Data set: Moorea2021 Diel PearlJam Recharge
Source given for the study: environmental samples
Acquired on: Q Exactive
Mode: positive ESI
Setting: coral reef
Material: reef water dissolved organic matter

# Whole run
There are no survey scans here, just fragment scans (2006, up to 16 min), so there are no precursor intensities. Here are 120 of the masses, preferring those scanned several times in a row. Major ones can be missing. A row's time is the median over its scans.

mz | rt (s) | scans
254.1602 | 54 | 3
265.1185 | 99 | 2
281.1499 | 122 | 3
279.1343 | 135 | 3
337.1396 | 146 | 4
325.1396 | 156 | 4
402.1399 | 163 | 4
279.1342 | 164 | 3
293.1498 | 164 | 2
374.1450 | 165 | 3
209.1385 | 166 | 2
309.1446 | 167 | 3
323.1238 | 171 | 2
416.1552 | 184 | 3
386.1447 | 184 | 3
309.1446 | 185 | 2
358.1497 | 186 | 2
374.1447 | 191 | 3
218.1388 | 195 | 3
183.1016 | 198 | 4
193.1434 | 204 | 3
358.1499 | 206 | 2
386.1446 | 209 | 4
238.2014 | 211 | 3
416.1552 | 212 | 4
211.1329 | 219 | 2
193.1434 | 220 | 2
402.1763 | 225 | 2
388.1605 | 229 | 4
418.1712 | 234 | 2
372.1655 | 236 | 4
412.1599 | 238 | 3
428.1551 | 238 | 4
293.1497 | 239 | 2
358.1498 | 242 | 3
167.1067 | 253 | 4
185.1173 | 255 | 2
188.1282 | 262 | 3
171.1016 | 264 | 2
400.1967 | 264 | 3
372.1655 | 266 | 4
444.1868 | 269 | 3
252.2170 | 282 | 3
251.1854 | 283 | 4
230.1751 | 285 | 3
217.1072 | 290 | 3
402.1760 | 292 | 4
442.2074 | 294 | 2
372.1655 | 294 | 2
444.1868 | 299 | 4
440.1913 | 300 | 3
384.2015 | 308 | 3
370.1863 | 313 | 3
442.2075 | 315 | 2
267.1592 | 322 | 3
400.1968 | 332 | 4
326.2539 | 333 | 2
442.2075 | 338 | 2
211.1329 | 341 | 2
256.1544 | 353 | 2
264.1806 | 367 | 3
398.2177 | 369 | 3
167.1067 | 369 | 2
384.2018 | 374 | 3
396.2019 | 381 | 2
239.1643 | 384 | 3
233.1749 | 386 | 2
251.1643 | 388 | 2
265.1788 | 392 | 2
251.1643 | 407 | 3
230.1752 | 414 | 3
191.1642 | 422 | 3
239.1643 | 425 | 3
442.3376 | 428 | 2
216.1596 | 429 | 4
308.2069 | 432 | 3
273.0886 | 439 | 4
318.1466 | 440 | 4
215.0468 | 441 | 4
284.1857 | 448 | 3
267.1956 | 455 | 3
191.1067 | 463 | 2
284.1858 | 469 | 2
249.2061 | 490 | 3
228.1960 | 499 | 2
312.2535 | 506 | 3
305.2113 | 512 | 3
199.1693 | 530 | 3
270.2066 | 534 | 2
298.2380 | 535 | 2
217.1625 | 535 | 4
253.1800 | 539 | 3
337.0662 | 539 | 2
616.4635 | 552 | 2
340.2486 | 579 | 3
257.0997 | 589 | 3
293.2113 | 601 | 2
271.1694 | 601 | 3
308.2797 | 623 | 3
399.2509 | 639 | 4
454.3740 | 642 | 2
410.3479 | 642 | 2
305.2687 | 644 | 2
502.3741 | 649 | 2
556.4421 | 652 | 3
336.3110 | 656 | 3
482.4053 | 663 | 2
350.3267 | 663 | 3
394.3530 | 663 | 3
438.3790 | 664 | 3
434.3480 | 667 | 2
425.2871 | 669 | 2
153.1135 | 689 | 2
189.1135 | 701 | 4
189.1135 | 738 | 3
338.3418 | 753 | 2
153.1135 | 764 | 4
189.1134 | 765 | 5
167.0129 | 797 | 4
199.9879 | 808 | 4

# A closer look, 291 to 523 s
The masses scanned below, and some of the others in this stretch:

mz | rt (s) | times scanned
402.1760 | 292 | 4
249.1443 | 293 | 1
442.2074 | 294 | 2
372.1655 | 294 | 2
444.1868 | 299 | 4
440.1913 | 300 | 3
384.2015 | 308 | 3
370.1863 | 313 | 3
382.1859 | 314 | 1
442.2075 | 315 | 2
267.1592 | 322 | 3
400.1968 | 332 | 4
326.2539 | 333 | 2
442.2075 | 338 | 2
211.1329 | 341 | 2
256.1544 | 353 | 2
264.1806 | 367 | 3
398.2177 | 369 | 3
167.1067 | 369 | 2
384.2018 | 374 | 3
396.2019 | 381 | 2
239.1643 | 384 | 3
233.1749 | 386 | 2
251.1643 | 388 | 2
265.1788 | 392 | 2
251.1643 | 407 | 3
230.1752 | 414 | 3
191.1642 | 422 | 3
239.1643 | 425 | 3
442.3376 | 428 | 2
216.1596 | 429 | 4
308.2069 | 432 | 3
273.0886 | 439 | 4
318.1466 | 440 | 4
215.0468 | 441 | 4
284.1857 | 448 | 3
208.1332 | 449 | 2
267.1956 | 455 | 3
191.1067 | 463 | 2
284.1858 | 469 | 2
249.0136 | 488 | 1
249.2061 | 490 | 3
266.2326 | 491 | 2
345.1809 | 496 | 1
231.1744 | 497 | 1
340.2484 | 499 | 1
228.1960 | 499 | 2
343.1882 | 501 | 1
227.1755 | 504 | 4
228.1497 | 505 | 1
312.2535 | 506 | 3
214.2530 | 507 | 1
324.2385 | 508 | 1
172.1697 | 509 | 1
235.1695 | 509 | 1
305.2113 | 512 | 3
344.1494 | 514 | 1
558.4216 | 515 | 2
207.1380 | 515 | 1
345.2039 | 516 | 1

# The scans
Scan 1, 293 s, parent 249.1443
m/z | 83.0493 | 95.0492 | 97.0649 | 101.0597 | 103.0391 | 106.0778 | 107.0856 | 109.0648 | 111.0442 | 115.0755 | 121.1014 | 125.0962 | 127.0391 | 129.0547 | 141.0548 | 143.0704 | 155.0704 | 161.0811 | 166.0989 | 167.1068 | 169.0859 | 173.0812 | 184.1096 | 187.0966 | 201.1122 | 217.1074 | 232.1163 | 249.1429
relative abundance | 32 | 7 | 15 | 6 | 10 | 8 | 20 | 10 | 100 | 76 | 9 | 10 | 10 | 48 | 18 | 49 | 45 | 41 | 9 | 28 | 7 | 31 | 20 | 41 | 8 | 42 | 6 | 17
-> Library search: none. Formula: undetermined. Fragments with one fitting formula: 173.0812 C8H13O4+, 167.1068 C10H15O2+, 161.0811 C7H13O4+, 155.0704 C8H11O3+, 143.0704 C7H11O3+, 141.0548 C7H9O3+, 129.0547 C6H9O3+, 127.0391 C6H7O3+, 125.0962 C8H13O+, 115.0755 C6H11O2+, 111.0442 C6H7O2+, 109.0648 C7H9O+, 107.0856 C8H11+, 103.0391 C4H7O3+, 101.0597 C5H9O2+, 97.0649 C6H9O+, 95.0492 C6H7O+, 83.0493 C5H7O+.

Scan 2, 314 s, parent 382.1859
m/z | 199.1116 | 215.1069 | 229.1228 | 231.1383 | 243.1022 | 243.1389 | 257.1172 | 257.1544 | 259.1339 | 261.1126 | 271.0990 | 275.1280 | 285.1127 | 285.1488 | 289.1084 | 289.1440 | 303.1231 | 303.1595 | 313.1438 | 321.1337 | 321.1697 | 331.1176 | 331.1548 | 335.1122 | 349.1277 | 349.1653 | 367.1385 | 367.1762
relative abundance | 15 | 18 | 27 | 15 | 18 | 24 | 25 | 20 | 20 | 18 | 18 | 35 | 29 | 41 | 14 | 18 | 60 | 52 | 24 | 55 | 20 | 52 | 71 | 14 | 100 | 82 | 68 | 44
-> Ion formula probably C19H28NO7+.
Assigned peaks: 321.1697 C18H25O5+ (loss of CH3NO2) | 321.1337 C17H21O6+ (loss of C2H7NO) | 303.1595 C18H23O4+ (loss of CH5NO3) | 303.1231 C17H19O5+ | 289.1440 C17H21O4+ (loss of C2H7NO3) | 285.1488 C18H21O3+ | 285.1127 C17H17O4+ | 275.1280 C16H19O4+ | 261.1126 C15H17O4+ | 259.1339 C16H19O3+ | 257.1544 C17H21O2+ | 257.1172 C16H17O3+ | 243.1389 C16H19O2+ | 231.1383 C15H19O2+ | 229.1228 C15H17O2+ | 215.1069 C14H15O2+ | 199.1116 C14H15O+

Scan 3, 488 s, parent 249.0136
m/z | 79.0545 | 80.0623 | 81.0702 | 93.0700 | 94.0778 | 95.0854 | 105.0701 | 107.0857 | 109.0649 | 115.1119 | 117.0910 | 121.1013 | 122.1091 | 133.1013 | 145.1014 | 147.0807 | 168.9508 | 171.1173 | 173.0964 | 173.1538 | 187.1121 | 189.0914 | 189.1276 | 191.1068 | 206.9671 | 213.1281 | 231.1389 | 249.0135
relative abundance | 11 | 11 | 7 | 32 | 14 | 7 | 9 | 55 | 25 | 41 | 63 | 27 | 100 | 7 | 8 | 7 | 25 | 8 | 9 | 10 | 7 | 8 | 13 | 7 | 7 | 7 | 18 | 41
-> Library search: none. Formula: undetermined.

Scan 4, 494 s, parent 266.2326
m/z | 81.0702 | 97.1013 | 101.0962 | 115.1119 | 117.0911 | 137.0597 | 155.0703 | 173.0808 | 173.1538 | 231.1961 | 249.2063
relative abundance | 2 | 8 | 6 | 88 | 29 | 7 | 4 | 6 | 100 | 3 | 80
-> [M+NH4]+ of C13H28O4, probably Tri(propylene glycol) butyl ether, CCCCOCC(C)OCC(C)OCC(C)O. Class: Organooxygen compounds.
Assigned peaks: 249.2063 C13H29O4+ (loss of NH3) | 173.1538 C10H21O2+ | 117.0911 C6H13O2+ | 115.1119 C7H15O+ | 101.0962 C6H13O+ | 97.1013 C7H13+
Chance of each structure for C13H28O4 [M+NH4]+: Tri(propylene glycol) butyl ether, CCCCOCC(C)OCC(C)OCC(C)O, p=0.71 | 3-[3-(3-butoxypropoxy)propoxy]propan-1-ol, CCCCOCCCOCCCOCCCO, p=0.08 | something else, p=0.21

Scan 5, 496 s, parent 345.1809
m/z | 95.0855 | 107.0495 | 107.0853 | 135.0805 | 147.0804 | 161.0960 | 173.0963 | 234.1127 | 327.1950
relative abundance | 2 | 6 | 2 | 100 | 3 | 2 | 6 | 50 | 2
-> Ion formula C19H25N2O4+; adduct and structure open.
Assigned peaks: 234.1127 C13H16NO3+ | 173.0963 C12H13O+ | 135.0805 C9H11O+ | 107.0495 C7H7O+

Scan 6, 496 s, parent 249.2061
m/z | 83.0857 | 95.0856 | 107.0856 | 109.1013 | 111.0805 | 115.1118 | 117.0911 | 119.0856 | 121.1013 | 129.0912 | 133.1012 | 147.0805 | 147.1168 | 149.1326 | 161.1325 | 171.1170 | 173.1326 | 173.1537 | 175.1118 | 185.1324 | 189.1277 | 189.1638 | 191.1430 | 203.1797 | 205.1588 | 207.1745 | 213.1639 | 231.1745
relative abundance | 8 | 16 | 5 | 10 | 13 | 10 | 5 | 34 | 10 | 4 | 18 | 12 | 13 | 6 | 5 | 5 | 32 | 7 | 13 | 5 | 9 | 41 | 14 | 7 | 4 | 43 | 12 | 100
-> Comes out with scan 4, and together they fit one molecule, C13H28O4, as [M+NH4]+ there and [M+H]+ here. The ion is then C13H29O4+.

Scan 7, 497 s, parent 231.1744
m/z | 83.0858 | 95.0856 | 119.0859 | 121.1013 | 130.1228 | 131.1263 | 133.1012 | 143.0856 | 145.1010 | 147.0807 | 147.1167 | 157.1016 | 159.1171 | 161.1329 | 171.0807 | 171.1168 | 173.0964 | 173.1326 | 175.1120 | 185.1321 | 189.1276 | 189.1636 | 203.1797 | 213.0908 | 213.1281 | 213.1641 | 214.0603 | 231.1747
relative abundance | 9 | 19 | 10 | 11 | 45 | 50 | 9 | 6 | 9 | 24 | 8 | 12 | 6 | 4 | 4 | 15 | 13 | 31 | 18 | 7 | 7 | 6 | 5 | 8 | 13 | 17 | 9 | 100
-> Ion formula C16H23O+; adduct and structure open.
Assigned peaks: 231.1747 C16H23O+ precursor | 213.1641 C16H21+ (loss of H2O) | 203.1797 C15H23+ (loss of CO) | 189.1636 C14H21+ (loss of C2H2O) | 189.1276 C13H17O+ (loss of C3H6) | 185.1321 C14H17+ (loss of C2H6O) | 175.1120 C12H15O+ (loss of C4H8) | 173.1326 C13H17+ (loss of C3H6O) | 173.0964 C12H13O+ (loss of C4H10) | 171.1168 C13H15+ (loss of C3H8O) | 161.1329 C12H17+ (loss of C4H6O) | 159.1171 C12H15+ (loss of C4H8O) | 157.1016 C12H13+ (loss of C4H10O) | 147.1167 C11H15+ (loss of C5H8O) | 147.0807 C10H11O+ (loss of C6H12) | 145.1010 C11H13+ (loss of C5H10O) | 143.0856 C11H11+ (loss of C5H12O) | 133.1012 C10H13+ (loss of C6H10O) | 121.1013 C9H13+ | 119.0859 C9H11+ | 95.0856 C7H11+ | 83.0858 C6H11+

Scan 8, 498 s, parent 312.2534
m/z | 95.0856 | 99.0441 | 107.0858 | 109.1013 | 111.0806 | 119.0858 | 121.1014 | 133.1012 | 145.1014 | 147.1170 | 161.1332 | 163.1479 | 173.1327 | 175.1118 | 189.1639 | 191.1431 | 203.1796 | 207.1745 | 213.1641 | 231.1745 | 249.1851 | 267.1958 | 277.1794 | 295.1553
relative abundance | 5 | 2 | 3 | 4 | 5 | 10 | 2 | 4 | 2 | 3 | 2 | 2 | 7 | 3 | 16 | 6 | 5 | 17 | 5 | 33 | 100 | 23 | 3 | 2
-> Likely formula C18H30O3 ([M+NH4]+, ion C18H34NO3+).
Assigned peaks: 267.1958 C16H27O3+ (loss of C2H7N) | 249.1851 C16H25O2+ | 231.1745 C16H23O+ | 213.1641 C16H21+ | 207.1745 C14H23O+ | 203.1796 C15H23+ | 133.1012 C10H13+ | 119.0858 C9H11+ | 111.0806 C7H11O+ | 95.0856 C7H11+

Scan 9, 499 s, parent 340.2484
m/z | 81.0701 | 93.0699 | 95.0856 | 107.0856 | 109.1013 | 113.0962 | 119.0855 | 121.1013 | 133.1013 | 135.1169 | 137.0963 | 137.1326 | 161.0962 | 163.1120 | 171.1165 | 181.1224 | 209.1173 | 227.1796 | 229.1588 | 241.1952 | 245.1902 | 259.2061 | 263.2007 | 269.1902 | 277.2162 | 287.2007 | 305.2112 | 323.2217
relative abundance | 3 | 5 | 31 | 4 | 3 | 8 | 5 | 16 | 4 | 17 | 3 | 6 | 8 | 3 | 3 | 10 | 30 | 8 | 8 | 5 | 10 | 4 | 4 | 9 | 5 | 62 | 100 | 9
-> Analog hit: Oxandrolone | CC12COC(=O)CC1CCC1C2CCC2(C)C1CCC2(C)O | [M+NH4]+ | delta +15.9949 | +O. (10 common, 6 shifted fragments) Likely C19H30O4, observed as [M+NH4]+. Treat the relationship as a lead only.
Assigned peaks: 323.2217 C19H31O4+ (loss of NH3) | 305.2112 C19H29O3+ (loss of H2O + NH3) | 287.2007 C19H27O2+ (loss of 2 H2O + NH3) | 269.1902 C19H25O+ | 245.1902 C17H25O+ | 137.0963 C9H13O+ | 135.1169 C10H15+ | 133.1013 C10H13+ | 121.1013 C9H13+ | 119.0855 C9H11+ | 109.1013 C8H13+ | 107.0856 C8H11+ | 95.0856 C7H11+ | 93.0699 C7H9+ | 81.0701 C6H9+

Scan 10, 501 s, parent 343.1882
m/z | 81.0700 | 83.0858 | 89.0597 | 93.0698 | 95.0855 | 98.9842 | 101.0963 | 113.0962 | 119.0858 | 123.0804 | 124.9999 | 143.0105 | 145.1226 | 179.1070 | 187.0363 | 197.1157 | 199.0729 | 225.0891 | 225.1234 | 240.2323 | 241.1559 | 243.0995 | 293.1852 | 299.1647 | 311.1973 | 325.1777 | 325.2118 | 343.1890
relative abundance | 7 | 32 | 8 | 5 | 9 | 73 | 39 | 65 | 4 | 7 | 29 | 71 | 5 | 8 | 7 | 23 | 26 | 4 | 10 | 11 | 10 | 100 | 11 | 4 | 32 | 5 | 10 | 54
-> [M+H]+ of C14H31O7P; a weak lead is bis(2-butoxyethyl) 2-hydroxyethyl phosphate, CCCCOCCOP(=O)(OCCO)OCCOCCCC or something close to it.
Assigned peaks: 343.1890 C14H32O7P+ precursor | 325.1777 C14H30O6P+ (loss of H2O) | 243.0995 C8H20O6P+ | 241.1559 C10H26O4P+ | 225.0891 C8H18O5P+ | 199.0729 C6H16O5P+ | 187.0363 C4H12O6P+ | 179.1070 C11H15O2+ | 145.1226 C8H17O2+ | 143.0105 C2H8O5P+ | 124.9999 C2H6O4P+ | 123.0804 C8H11O+ | 119.0858 C9H11+ | 113.0962 C7H13O+ | 101.0963 C6H13O+ | 98.9842 H4O4P+ | 95.0855 C7H11+ | 93.0698 C7H9+ | 89.0597 C4H9O2+ | 83.0858 C6H11+ | 81.0700 C6H9+
Chance of each structure for C14H31O7P [M+H]+: bis(2-butoxyethyl) 2-hydroxyethyl phosphate, CCCCOCCOP(=O)(OCCO)OCCOCCCC, p=0.27 | something else, p=0.73

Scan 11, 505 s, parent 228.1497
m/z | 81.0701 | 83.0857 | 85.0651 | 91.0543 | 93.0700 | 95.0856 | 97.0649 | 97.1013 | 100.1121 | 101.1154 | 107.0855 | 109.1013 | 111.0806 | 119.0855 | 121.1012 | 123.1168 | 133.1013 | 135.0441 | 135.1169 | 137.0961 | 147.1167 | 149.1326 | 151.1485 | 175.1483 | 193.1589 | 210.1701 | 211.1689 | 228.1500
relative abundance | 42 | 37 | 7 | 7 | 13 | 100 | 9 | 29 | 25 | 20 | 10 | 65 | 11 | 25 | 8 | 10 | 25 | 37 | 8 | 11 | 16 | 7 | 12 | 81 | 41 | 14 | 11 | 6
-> Ion formula probably C14H18N3+.
Assigned peaks: 228.1500 C14H18N3+ precursor | 147.1167 C11H15+ (loss of C3H3N3) | 135.1169 C10H15+ (loss of C4H3N3) | 133.1013 C10H13+ (loss of C4H5N3) | 123.1168 C9H15+ | 121.1012 C9H13+ | 119.0855 C9H11+ | 109.1013 C8H13+ | 107.0855 C8H11+ | 100.1121 C6H14N+ | 97.1013 C7H13+ | 95.0856 C7H11+ | 93.0700 C7H9+ | 91.0543 C7H7+ | 83.0857 C6H11+ | 81.0701 C6H9+

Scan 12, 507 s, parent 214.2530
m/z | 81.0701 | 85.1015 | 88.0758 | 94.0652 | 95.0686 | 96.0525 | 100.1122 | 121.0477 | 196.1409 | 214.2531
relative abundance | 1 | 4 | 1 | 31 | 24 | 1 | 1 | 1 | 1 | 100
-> Ion formula C14H32N+; adduct and structure open.

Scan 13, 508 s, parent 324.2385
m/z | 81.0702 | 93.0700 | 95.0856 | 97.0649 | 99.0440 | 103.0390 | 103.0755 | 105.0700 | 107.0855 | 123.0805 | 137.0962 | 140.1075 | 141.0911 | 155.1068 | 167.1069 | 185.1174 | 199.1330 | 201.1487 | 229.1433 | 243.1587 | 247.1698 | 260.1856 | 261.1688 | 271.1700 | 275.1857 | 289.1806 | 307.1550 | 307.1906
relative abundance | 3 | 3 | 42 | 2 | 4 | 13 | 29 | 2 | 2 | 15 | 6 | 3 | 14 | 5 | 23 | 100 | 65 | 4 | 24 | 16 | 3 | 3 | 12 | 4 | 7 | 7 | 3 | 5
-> Likely formula C15H30O6 ([M+NH4]+, ion C15H34NO6+).

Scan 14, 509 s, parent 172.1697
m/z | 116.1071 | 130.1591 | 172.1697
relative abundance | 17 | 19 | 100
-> Likely formula C10H21NO ([M+H]+, ion C10H22NO+). Class: Carboxylic acids and derivatives.
Assigned peaks: 172.1697 C10H22NO+ precursor | 130.1591 C8H20N+ (loss of C2H2O) | 116.1071 C6H14NO+ (loss of C4H8)
Chance of each structure for C10H21NO [M+H]+: N,N-Dibutylacetamide, CCCCN(CCCC)C(C)=O, p=0.39 | something else, p=0.61

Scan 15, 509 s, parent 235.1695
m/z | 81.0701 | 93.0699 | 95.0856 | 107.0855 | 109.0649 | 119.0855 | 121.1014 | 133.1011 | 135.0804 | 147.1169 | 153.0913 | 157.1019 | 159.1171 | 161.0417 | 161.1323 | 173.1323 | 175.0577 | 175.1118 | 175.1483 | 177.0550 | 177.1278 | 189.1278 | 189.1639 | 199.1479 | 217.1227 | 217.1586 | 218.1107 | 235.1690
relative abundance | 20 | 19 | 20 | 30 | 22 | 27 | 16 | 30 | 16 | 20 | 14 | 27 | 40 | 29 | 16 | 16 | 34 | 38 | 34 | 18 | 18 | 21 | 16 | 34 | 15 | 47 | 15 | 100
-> Ion formula C15H23O2+; adduct and structure open.
Assigned peaks: 235.1690 C15H23O2+ precursor | 217.1586 C15H21O+ (loss of H2O) | 199.1479 C15H19+ (loss of 2 H2O) | 189.1639 C14H21+ (loss of CH2O2) | 189.1278 C13H17O+ (loss of C2H6O) | 177.1278 C12H17O+ (loss of C3H6O) | 175.1483 C13H19+ (loss of C2H4O2) | 175.1118 C12H15O+ (loss of C3H8O) | 173.1323 C13H17+ (loss of C2H6O2) | 161.1323 C12H17+ (loss of C3H6O2) | 159.1171 C12H15+ (loss of C3H8O2) | 157.1019 C12H13+ | 153.0913 C9H13O2+ (loss of C6H10) | 147.1169 C11H15+ (loss of C4H8O2) | 135.0804 C9H11O+ | 133.1011 C10H13+ | 121.1014 C9H13+ | 119.0855 C9H11+ | 109.0649 C7H9O+ | 107.0855 C8H11+ | 95.0856 C7H11+ | 93.0699 C7H9+ | 81.0701 C6H9+

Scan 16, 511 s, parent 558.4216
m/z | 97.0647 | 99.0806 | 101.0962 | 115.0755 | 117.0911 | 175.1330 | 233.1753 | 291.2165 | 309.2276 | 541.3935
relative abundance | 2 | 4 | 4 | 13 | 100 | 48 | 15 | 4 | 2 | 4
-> [M+NH4]+ of C27H56O10; best candidate, uncertain: PPG (9), CC(O)COC(C)COC(C)COC(C)COC(C)COC(C)COC(C)COC(C)COC(C)CO. Class: Organooxygen compounds.
Assigned peaks: 291.2165 C15H31O5+ | 233.1753 C12H25O4+ | 175.1330 C9H19O3+ | 117.0911 C6H13O2+ | 115.0755 C6H11O2+ | 101.0962 C6H13O+
Chance of each structure for C27H56O10 [M+NH4]+: PPG (9), CC(O)COC(C)COC(C)COC(C)COC(C)COC(C)COC(C)COC(C)COC(C)CO, p=0.67 | something else, p=0.33

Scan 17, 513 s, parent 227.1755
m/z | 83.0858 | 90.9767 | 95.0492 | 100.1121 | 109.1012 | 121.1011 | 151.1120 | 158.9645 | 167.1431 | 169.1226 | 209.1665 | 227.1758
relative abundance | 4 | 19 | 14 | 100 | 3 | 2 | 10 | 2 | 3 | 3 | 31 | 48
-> Likely formula C12H22N2O2 ([M+H]+, ion C12H23N2O2+).
Assigned peaks: 227.1758 C12H23N2O2+ precursor | 151.1120 C10H15O+ (loss of C2H8N2O) | 100.1121 C6H14N+ | 95.0492 C6H7O+

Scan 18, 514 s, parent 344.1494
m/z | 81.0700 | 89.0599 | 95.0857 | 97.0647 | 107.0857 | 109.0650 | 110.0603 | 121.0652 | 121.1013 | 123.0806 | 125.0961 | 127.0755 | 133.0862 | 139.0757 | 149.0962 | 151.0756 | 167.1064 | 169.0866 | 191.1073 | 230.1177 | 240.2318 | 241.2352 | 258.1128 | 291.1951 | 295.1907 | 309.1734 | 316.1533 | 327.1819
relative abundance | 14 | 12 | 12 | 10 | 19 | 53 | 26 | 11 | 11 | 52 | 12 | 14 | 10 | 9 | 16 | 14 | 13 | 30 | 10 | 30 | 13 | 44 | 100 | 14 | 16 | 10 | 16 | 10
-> Ion formula probably C19H22NO5+. This spectrum alone may not be enough to confirm it.
Assigned peaks: 258.1128 C15H16NO3+ (loss of C4H6O2) | 230.1177 C14H16NO2+ | 191.1073 C12H15O2+ | 169.0866 C9H13O3+ | 167.1064 C10H15O2+ | 151.0756 C9H11O2+ | 149.0962 C10H13O+ | 139.0757 C8H11O2+ | 127.0755 C7H11O2+ | 125.0961 C8H13O+ | 123.0806 C8H11O+ | 121.1013 C9H13+ | 121.0652 C8H9O+ | 110.0603 C6H8NO+ | 109.0650 C7H9O+ | 107.0857 C8H11+ | 97.0647 C6H9O+ | 95.0857 C7H11+ | 81.0700 C6H9+

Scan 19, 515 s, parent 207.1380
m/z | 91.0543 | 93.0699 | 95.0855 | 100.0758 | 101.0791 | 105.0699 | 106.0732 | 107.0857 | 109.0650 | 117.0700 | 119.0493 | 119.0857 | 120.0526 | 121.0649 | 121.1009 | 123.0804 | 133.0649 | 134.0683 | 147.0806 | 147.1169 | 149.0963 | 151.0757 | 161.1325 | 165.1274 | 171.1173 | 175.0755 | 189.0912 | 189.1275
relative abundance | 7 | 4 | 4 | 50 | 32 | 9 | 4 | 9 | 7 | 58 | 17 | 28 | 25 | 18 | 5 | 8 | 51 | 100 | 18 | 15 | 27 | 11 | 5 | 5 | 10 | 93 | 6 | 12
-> Likely formula C13H18O2 ([M+H]+, ion C13H19O2+).

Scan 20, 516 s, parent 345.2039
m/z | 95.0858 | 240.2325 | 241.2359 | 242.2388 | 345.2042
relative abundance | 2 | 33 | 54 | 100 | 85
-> Ion formula C19H30NaO4+; adduct and structure open. This ion alone may not settle the call. Much of the strong signal is not assigned to this ion.

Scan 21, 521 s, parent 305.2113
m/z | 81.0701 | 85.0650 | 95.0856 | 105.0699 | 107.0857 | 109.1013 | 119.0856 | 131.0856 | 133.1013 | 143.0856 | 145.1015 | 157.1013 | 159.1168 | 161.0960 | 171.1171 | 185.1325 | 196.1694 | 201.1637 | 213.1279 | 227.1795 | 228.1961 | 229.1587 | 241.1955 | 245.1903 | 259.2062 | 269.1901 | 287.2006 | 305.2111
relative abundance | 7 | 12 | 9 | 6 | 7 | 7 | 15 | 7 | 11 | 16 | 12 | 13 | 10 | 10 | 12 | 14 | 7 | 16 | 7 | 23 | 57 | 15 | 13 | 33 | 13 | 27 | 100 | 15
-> Likely formula C19H28O3 ([M+H]+, ion C19H29O3+).
Assigned peaks: 305.2111 C19H29O3+ precursor | 287.2006 C19H27O2+ (loss of H2O) | 269.1901 C19H25O+ (loss of 2 H2O) | 259.2062 C18H27O+ (loss of CH2O2) | 245.1903 C17H25O+ (loss of C2H4O2) | 241.1955 C18H25+ (loss of CH2O2 + H2O) | 229.1587 C16H21O+ (loss of C3H8O2) | 227.1795 C17H23+ (loss of C2H6O3) | 201.1637 C15H21+ | 185.1325 C14H17+ | 171.1171 C13H15+ | 161.0960 C11H13O+ | 159.1168 C12H15+ | 157.1013 C12H13+ | 145.1015 C11H13+ | 143.0856 C11H11+ | 133.1013 C10H13+ | 131.0856 C10H11+ | 119.0856 C9H11+ | 109.1013 C8H13+ | 107.0857 C8H11+ | 105.0699 C8H9+ | 95.0856 C7H11+ | 85.0650 C5H9O+ | 81.0701 C6H9+

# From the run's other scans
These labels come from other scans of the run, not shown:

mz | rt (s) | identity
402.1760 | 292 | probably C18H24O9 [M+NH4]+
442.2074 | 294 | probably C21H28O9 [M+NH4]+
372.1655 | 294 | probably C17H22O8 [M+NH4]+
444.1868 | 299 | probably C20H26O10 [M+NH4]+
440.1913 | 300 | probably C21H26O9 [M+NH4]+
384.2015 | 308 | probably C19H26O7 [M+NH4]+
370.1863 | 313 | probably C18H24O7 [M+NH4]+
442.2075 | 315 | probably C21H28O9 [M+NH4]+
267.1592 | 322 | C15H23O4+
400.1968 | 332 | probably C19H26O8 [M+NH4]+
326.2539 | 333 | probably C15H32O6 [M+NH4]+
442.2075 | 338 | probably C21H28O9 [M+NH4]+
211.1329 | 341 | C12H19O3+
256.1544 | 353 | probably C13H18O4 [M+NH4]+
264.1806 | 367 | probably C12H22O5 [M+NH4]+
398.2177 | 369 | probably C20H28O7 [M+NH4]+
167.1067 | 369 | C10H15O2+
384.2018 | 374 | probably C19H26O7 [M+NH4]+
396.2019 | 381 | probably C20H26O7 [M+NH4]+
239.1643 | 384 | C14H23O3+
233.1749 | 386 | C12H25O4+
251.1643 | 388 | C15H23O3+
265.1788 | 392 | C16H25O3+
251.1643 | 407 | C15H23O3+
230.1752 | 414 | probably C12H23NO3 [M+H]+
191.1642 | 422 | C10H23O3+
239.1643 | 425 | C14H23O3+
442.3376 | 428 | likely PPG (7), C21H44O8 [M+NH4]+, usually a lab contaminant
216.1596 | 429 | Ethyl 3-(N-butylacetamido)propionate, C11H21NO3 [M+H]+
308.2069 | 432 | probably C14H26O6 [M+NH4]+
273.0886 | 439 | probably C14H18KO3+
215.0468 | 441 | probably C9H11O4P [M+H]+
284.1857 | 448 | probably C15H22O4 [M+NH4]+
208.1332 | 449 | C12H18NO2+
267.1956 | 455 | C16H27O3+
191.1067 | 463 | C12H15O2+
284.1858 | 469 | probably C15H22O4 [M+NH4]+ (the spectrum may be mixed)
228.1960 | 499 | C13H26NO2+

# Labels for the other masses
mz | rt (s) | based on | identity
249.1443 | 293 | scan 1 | no label
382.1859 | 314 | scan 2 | tentatively C19H28NO7+
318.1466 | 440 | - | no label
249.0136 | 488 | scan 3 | no label
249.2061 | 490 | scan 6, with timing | probably [M+H]+ of the molecule that gives 266.2326 (likely Tri(propylene glycol) butyl ether), usually a lab contaminant
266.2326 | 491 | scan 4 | likely Tri(propylene glycol) butyl ether, C13H28O4 [M+NH4]+, usually a lab contaminant
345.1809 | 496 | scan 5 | C19H25N2O4+
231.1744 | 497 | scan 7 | C16H23O+
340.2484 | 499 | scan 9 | probably C19H30O4 [M+NH4]+
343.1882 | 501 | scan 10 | tentatively bis(2-butoxyethyl) 2-hydroxyethyl phosphate or an isomer, C14H31O7P [M+H]+, usually a lab contaminant
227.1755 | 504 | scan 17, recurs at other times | probably C12H22N2O2 [M+H]+ (perhaps background, or a peak's tail)
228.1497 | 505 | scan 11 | tentatively C14H18N3+
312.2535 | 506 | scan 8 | probably C18H30O3 [M+NH4]+
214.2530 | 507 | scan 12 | probably C14H32N+
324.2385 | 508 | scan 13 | probably C15H30O6 [M+NH4]+
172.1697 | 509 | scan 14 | probably C10H21NO [M+H]+
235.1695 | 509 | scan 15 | C15H23O2+
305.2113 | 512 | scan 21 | probably C19H28O3 [M+H]+
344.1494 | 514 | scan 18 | tentatively C19H22NO5+
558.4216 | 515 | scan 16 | tentatively PPG (9), C27H56O10 [M+NH4]+, usually a lab contaminant
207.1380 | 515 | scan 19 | probably C13H18O2 [M+H]+
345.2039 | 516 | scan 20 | probably C19H30NaO4+ (the spectrum may be mixed)

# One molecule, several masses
- At 491 s, 2 masses probably come from one molecule, likely Tri(propylene glycol) butyl ether (C13H28O4), usually a lab contaminant: 266.2326 [M+NH4]+ and 249.2061 [M+H]+.